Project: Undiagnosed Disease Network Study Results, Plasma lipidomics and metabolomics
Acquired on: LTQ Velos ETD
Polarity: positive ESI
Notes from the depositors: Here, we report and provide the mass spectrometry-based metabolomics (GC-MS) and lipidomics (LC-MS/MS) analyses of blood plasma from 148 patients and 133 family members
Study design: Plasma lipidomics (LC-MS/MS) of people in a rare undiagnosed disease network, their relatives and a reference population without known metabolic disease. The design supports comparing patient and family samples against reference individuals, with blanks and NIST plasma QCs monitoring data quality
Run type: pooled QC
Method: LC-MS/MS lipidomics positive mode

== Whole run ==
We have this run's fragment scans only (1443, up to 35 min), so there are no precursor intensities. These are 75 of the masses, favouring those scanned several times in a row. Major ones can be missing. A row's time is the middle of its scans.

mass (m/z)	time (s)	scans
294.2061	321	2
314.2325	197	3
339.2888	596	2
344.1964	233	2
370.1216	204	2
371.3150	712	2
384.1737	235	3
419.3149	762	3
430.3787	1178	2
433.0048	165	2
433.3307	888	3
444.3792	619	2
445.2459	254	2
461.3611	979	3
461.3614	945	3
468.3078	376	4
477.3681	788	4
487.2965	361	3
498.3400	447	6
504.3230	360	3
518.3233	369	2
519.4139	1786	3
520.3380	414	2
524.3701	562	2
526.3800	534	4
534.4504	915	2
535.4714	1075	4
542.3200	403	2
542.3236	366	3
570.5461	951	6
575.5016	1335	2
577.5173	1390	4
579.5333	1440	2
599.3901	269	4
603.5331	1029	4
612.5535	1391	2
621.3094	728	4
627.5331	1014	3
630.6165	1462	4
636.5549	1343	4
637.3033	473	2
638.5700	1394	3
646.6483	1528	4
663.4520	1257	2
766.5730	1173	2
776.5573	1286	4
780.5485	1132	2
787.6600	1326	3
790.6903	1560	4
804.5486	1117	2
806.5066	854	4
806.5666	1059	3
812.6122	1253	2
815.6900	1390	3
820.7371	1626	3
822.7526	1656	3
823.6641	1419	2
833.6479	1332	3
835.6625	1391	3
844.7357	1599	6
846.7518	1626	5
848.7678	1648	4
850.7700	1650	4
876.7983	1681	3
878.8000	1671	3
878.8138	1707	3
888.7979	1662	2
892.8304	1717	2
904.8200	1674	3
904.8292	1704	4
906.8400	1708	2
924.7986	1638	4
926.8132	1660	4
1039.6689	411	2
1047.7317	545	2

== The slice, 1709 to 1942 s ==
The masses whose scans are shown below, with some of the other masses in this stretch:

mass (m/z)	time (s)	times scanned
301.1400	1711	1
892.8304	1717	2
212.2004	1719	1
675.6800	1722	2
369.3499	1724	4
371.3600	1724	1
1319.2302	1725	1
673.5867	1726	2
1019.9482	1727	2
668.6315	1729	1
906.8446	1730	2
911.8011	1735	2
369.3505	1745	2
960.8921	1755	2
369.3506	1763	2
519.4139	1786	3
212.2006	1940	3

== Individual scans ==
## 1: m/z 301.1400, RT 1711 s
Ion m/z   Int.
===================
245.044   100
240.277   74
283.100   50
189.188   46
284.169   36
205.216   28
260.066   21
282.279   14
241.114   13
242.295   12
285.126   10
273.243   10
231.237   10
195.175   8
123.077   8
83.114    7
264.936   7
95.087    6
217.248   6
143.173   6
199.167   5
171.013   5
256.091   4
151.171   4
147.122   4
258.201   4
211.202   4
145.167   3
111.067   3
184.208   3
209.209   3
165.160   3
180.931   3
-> Tentative composition C16H22NaO4+. A better scan would help confirm this.

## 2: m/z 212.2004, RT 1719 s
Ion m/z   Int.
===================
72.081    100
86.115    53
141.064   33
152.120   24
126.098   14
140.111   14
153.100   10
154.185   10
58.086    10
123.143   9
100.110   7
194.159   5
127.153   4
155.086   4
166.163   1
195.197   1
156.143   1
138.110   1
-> Tentative composition C13H26NO+. Much of the strong signal is not assigned to this ion.

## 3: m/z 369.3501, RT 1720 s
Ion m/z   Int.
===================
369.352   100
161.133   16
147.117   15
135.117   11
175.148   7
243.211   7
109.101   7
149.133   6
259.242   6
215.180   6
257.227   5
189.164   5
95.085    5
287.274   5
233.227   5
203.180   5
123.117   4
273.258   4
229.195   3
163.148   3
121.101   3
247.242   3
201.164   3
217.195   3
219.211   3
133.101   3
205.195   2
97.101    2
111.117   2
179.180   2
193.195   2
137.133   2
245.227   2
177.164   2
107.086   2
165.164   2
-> Ion formula C27H45+; adduct and structure open.
Peak formulas, by exact mass:
  95.085 = C7H11+
  97.101 = C7H13+
  107.086 = C8H11+
  109.101 = C8H13+
  111.117 = C8H15+
  121.101 = C9H13+
  123.117 = C9H15+
  133.101 = C10H13+
  135.117 = C10H15+
  137.133 = C10H17+
  147.117 = C11H15+
  149.133 = C11H17+
  161.133 = C12H17+
  163.148 = C12H19+
  165.164 = C12H21+
  175.148 = C13H19+ (C14H26 lost)
  177.164 = C13H21+ (C14H24 lost)
  179.180 = C13H23+ (C14H22 lost)
  189.164 = C14H21+ (C13H24 lost)
  193.195 = C14H25+ (C13H20 lost)
  201.164 = C15H21+ (C12H24 lost)
  203.180 = C15H23+ (C12H22 lost)
  205.195 = C15H25+ (C12H20 lost)
  215.180 = C16H23+ (C11H22 lost)
  217.195 = C16H25+ (C11H20 lost)
  219.211 = C16H27+ (C11H18 lost)
  229.195 = C17H25+ (C10H20 lost)
  233.227 = C17H29+ (C10H16 lost)
  243.211 = C18H27+ (C9H18 lost)
  245.227 = C18H29+ (C9H16 lost)
  247.242 = C18H31+ (C9H14 lost)
  257.227 = C19H29+ (C8H16 lost)
  259.242 = C19H31+ (C8H14 lost)
  273.258 = C20H33+ (C7H12 lost)
  287.274 = C21H35+ (C6H10 lost)
  369.352 = precursor

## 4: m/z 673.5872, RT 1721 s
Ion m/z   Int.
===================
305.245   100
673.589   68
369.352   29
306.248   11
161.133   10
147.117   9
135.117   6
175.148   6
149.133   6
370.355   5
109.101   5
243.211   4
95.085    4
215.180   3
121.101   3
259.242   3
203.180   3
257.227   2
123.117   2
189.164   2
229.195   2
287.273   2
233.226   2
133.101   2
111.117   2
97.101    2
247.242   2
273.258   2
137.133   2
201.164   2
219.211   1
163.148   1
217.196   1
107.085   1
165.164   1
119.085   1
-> Ion C45H78NaO2+, likely [M+Na]+ of C45H78O2; structure open.
Peak formulas, by exact mass:
  109.101 = C8H13+
  135.117 = C10H15+
  147.117 = C11H15+
  149.133 = C11H17+
  161.133 = C12H17+
  175.148 = C13H19+
  305.245 = C18H34NaO2+
  369.352 = C27H45+
  673.589 = precursor

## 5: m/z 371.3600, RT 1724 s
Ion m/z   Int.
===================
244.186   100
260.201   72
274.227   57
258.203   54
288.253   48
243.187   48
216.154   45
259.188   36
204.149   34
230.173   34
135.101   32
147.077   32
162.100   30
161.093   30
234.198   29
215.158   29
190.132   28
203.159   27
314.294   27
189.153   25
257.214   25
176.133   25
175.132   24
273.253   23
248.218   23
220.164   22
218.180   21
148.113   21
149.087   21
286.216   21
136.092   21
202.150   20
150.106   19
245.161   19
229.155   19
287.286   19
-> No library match. Formula: undetermined. By mass alone: 148.113 C10H14N+, 135.101 C6H15O3+.

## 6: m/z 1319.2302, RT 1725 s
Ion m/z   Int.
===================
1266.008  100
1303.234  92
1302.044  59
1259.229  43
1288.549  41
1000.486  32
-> Tentative composition C90H160NO4+. Another ion of the same compound would help confirm this. Much of the strong signal is not assigned to this ion.

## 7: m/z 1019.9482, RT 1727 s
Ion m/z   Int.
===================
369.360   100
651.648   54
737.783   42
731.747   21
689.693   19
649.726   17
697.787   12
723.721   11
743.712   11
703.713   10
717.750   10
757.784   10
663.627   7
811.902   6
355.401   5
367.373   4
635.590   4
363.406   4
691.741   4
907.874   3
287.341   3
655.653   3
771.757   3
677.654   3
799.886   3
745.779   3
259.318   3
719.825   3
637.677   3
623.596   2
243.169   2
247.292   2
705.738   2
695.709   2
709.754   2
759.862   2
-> Tentative composition C72H123O2+. A better scan would help confirm this.

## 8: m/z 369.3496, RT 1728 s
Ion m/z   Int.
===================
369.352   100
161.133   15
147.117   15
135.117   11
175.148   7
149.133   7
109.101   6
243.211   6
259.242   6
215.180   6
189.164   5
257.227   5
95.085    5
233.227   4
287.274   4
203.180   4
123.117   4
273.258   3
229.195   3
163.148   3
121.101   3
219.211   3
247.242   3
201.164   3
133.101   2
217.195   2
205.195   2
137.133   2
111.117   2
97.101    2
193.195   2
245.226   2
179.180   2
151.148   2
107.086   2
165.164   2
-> Ion formula C27H45+; adduct and structure open. May be an in-source fragment.
Peak formulas, by exact mass:
  95.085 = C7H11+
  97.101 = C7H13+
  107.086 = C8H11+
  109.101 = C8H13+
  111.117 = C8H15+
  121.101 = C9H13+
  123.117 = C9H15+
  133.101 = C10H13+
  135.117 = C10H15+
  137.133 = C10H17+
  147.117 = C11H15+
  149.133 = C11H17+
  151.148 = C11H19+
  161.133 = C12H17+
  163.148 = C12H19+
  165.164 = C12H21+
  175.148 = C13H19+ (C14H26 lost)
  179.180 = C13H23+ (C14H22 lost)
  189.164 = C14H21+ (C13H24 lost)
  193.195 = C14H25+ (C13H20 lost)
  201.164 = C15H21+ (C12H24 lost)
  203.180 = C15H23+ (C12H22 lost)
  205.195 = C15H25+ (C12H20 lost)
  215.180 = C16H23+ (C11H22 lost)
  217.195 = C16H25+ (C11H20 lost)
  219.211 = C16H27+ (C11H18 lost)
  229.195 = C17H25+ (C10H20 lost)
  233.227 = C17H29+ (C10H16 lost)
  243.211 = C18H27+ (C9H18 lost)
  245.226 = C18H29+ (C9H16 lost)
  247.242 = C18H31+ (C9H14 lost)
  257.227 = C19H29+ (C8H16 lost)
  259.242 = C19H31+ (C8H14 lost)
  273.258 = C20H33+ (C7H12 lost)
  287.274 = C21H35+ (C6H10 lost)
  369.352 = precursor

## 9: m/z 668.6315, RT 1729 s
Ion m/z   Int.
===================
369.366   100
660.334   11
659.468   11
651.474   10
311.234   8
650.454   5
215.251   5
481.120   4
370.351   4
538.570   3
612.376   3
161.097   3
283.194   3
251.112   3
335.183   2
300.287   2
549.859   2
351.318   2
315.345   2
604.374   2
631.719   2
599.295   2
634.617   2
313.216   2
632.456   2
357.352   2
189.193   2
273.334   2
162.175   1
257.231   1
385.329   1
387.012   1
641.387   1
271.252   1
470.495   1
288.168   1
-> Appears at about the same time as scan 4, and together they fit one molecule, C45H78O2, as [M+Na]+ there and [M+NH4]+ here. That would make the ion C45H82NO2+.

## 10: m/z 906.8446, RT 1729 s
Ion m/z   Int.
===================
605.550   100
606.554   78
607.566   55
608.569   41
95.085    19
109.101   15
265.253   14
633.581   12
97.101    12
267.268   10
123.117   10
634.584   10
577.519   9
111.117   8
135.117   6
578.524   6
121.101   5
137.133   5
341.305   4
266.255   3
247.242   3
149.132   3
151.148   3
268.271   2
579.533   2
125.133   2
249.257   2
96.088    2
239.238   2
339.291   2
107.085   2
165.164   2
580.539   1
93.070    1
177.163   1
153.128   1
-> Level 3: TG 54:1 | C57H108O6 | [M+NH4]+.
Peak formulas, by exact mass:
  95.085 = C7H11+
  97.101 = C7H13+
  109.101 = C8H13+
  111.117 = C8H15+
  121.101 = C9H13+
  123.117 = C9H15+
  135.117 = C10H15+
  137.133 = C10H17+
  265.253 = C18H33O+
  267.268 = C18H35O+
  577.519 = C37H69O4+
  605.550 = C39H73O4+
  607.566 = C39H75O4+
  633.581 = C41H77O4+

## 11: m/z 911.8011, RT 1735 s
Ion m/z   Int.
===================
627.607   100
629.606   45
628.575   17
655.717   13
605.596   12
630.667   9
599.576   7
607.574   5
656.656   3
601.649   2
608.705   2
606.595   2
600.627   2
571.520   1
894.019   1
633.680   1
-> Ion C57H108NaO6+, likely [M+Na]+ of C57H108O6; structure open. A better scan would help confirm this.
Peak formulas, by exact mass:
  629.606 = C39H81O5+

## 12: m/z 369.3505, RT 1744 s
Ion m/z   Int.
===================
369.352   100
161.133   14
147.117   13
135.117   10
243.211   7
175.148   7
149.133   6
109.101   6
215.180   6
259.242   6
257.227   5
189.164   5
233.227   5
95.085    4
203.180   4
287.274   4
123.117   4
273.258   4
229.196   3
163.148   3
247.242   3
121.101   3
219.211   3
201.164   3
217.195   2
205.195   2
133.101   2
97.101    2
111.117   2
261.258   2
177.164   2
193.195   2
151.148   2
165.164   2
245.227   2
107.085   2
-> Ion formula C27H45+; adduct and structure open.
Peak formulas, by exact mass:
  95.085 = C7H11+
  97.101 = C7H13+
  107.085 = C8H11+
  109.101 = C8H13+
  111.117 = C8H15+
  121.101 = C9H13+
  123.117 = C9H15+
  133.101 = C10H13+
  135.117 = C10H15+
  147.117 = C11H15+
  149.133 = C11H17+
  151.148 = C11H19+
  161.133 = C12H17+
  163.148 = C12H19+
  165.164 = C12H21+
  175.148 = C13H19+ (C14H26 lost)
  177.164 = C13H21+ (C14H24 lost)
  189.164 = C14H21+ (C13H24 lost)
  193.195 = C14H25+ (C13H20 lost)
  201.164 = C15H21+ (C12H24 lost)
  203.180 = C15H23+ (C12H22 lost)
  205.195 = C15H25+ (C12H20 lost)
  215.180 = C16H23+ (C11H22 lost)
  217.195 = C16H25+ (C11H20 lost)
  219.211 = C16H27+ (C11H18 lost)
  229.196 = C17H25+ (C10H20 lost)
  233.227 = C17H29+ (C10H16 lost)
  243.211 = C18H27+ (C9H18 lost)
  245.227 = C18H29+ (C9H16 lost)
  247.242 = C18H31+ (C9H14 lost)
  257.227 = C19H29+ (C8H16 lost)
  259.242 = C19H31+ (C8H14 lost)
  261.258 = C19H33+ (C8H12 lost)
  273.258 = C20H33+ (C7H12 lost)
  287.274 = C21H35+ (C6H10 lost)
  369.352 = precursor

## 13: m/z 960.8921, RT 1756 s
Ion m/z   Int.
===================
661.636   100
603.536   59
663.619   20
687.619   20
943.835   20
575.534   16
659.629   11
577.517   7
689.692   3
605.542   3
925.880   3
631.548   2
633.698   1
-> Ion formula C61H118NO6+; adduct and structure open.
Peak formulas, by exact mass:
  577.517 = C37H69O4+
  603.536 = C39H71O4+
  687.619 = C44H81NO4+•

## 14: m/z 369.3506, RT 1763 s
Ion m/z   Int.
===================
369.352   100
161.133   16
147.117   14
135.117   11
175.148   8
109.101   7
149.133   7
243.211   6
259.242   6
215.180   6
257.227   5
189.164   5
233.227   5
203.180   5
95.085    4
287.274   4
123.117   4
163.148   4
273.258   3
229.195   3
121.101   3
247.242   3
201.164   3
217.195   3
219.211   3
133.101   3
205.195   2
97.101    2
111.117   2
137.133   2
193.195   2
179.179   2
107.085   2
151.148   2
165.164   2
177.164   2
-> Ion formula C27H45+; adduct and structure open.
Peak formulas, by exact mass:
  95.085 = C7H11+
  97.101 = C7H13+
  107.085 = C8H11+
  109.101 = C8H13+
  111.117 = C8H15+
  121.101 = C9H13+
  123.117 = C9H15+
  133.101 = C10H13+
  135.117 = C10H15+
  137.133 = C10H17+
  147.117 = C11H15+
  149.133 = C11H17+
  151.148 = C11H19+
  161.133 = C12H17+
  163.148 = C12H19+
  165.164 = C12H21+
  175.148 = C13H19+ (C14H26 lost)
  177.164 = C13H21+ (C14H24 lost)
  179.179 = C13H23+ (C14H22 lost)
  189.164 = C14H21+ (C13H24 lost)
  193.195 = C14H25+ (C13H20 lost)
  201.164 = C15H21+ (C12H24 lost)
  203.180 = C15H23+ (C12H22 lost)
  205.195 = C15H25+ (C12H20 lost)
  215.180 = C16H23+ (C11H22 lost)
  217.195 = C16H25+ (C11H20 lost)
  219.211 = C16H27+ (C11H18 lost)
  229.195 = C17H25+ (C10H20 lost)
  233.227 = C17H29+ (C10H16 lost)
  243.211 = C18H27+ (C9H18 lost)
  247.242 = C18H31+ (C9H14 lost)
  257.227 = C19H29+ (C8H16 lost)
  259.242 = C19H31+ (C8H14 lost)
  273.258 = C20H33+ (C7H12 lost)
  287.274 = C21H35+ (C6H10 lost)
  369.352 = precursor

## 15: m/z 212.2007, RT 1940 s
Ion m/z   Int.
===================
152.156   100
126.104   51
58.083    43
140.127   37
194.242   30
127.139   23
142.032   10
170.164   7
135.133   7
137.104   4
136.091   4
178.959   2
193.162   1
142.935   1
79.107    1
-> Ion formula C13H26NO+; adduct and structure open.

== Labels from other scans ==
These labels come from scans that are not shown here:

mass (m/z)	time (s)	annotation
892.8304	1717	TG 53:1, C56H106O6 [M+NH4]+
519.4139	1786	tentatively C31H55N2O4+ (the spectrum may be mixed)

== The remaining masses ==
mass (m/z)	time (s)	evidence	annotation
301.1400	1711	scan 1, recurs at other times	tentatively C16H22NaO4+ (perhaps background, or a peak's tail)
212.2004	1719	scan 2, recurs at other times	tentatively C13H26NO+ (the spectrum may be mixed) (perhaps background, or a peak's tail)
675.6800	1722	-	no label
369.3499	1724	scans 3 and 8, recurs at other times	C27H45+ (perhaps background, or a peak's tail)
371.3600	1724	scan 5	no label
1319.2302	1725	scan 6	tentatively C90H160NO4+ (the spectrum may be mixed)
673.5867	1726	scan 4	probably C45H78O2 [M+Na]+
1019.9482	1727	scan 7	tentatively C72H123O2+
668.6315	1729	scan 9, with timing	probably [M+NH4]+ of the molecule that gives 673.5867 (C45H78O2)
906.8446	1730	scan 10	TG 54:1, C57H108O6 [M+NH4]+
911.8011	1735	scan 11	probably C57H108O6 [M+Na]+
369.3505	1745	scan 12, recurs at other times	C27H45+ (perhaps background, or a peak's tail)
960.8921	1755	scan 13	C61H118NO6+
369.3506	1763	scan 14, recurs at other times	C27H45+ (perhaps background, or a peak's tail)
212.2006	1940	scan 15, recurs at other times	C13H26NO+ (perhaps background, or a peak's tail)

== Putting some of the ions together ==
- At 1726 s, 2 masses probably come from one molecule, C45H78O2: 673.5867 [M+Na]+ and 668.6315 [M+NH4]+.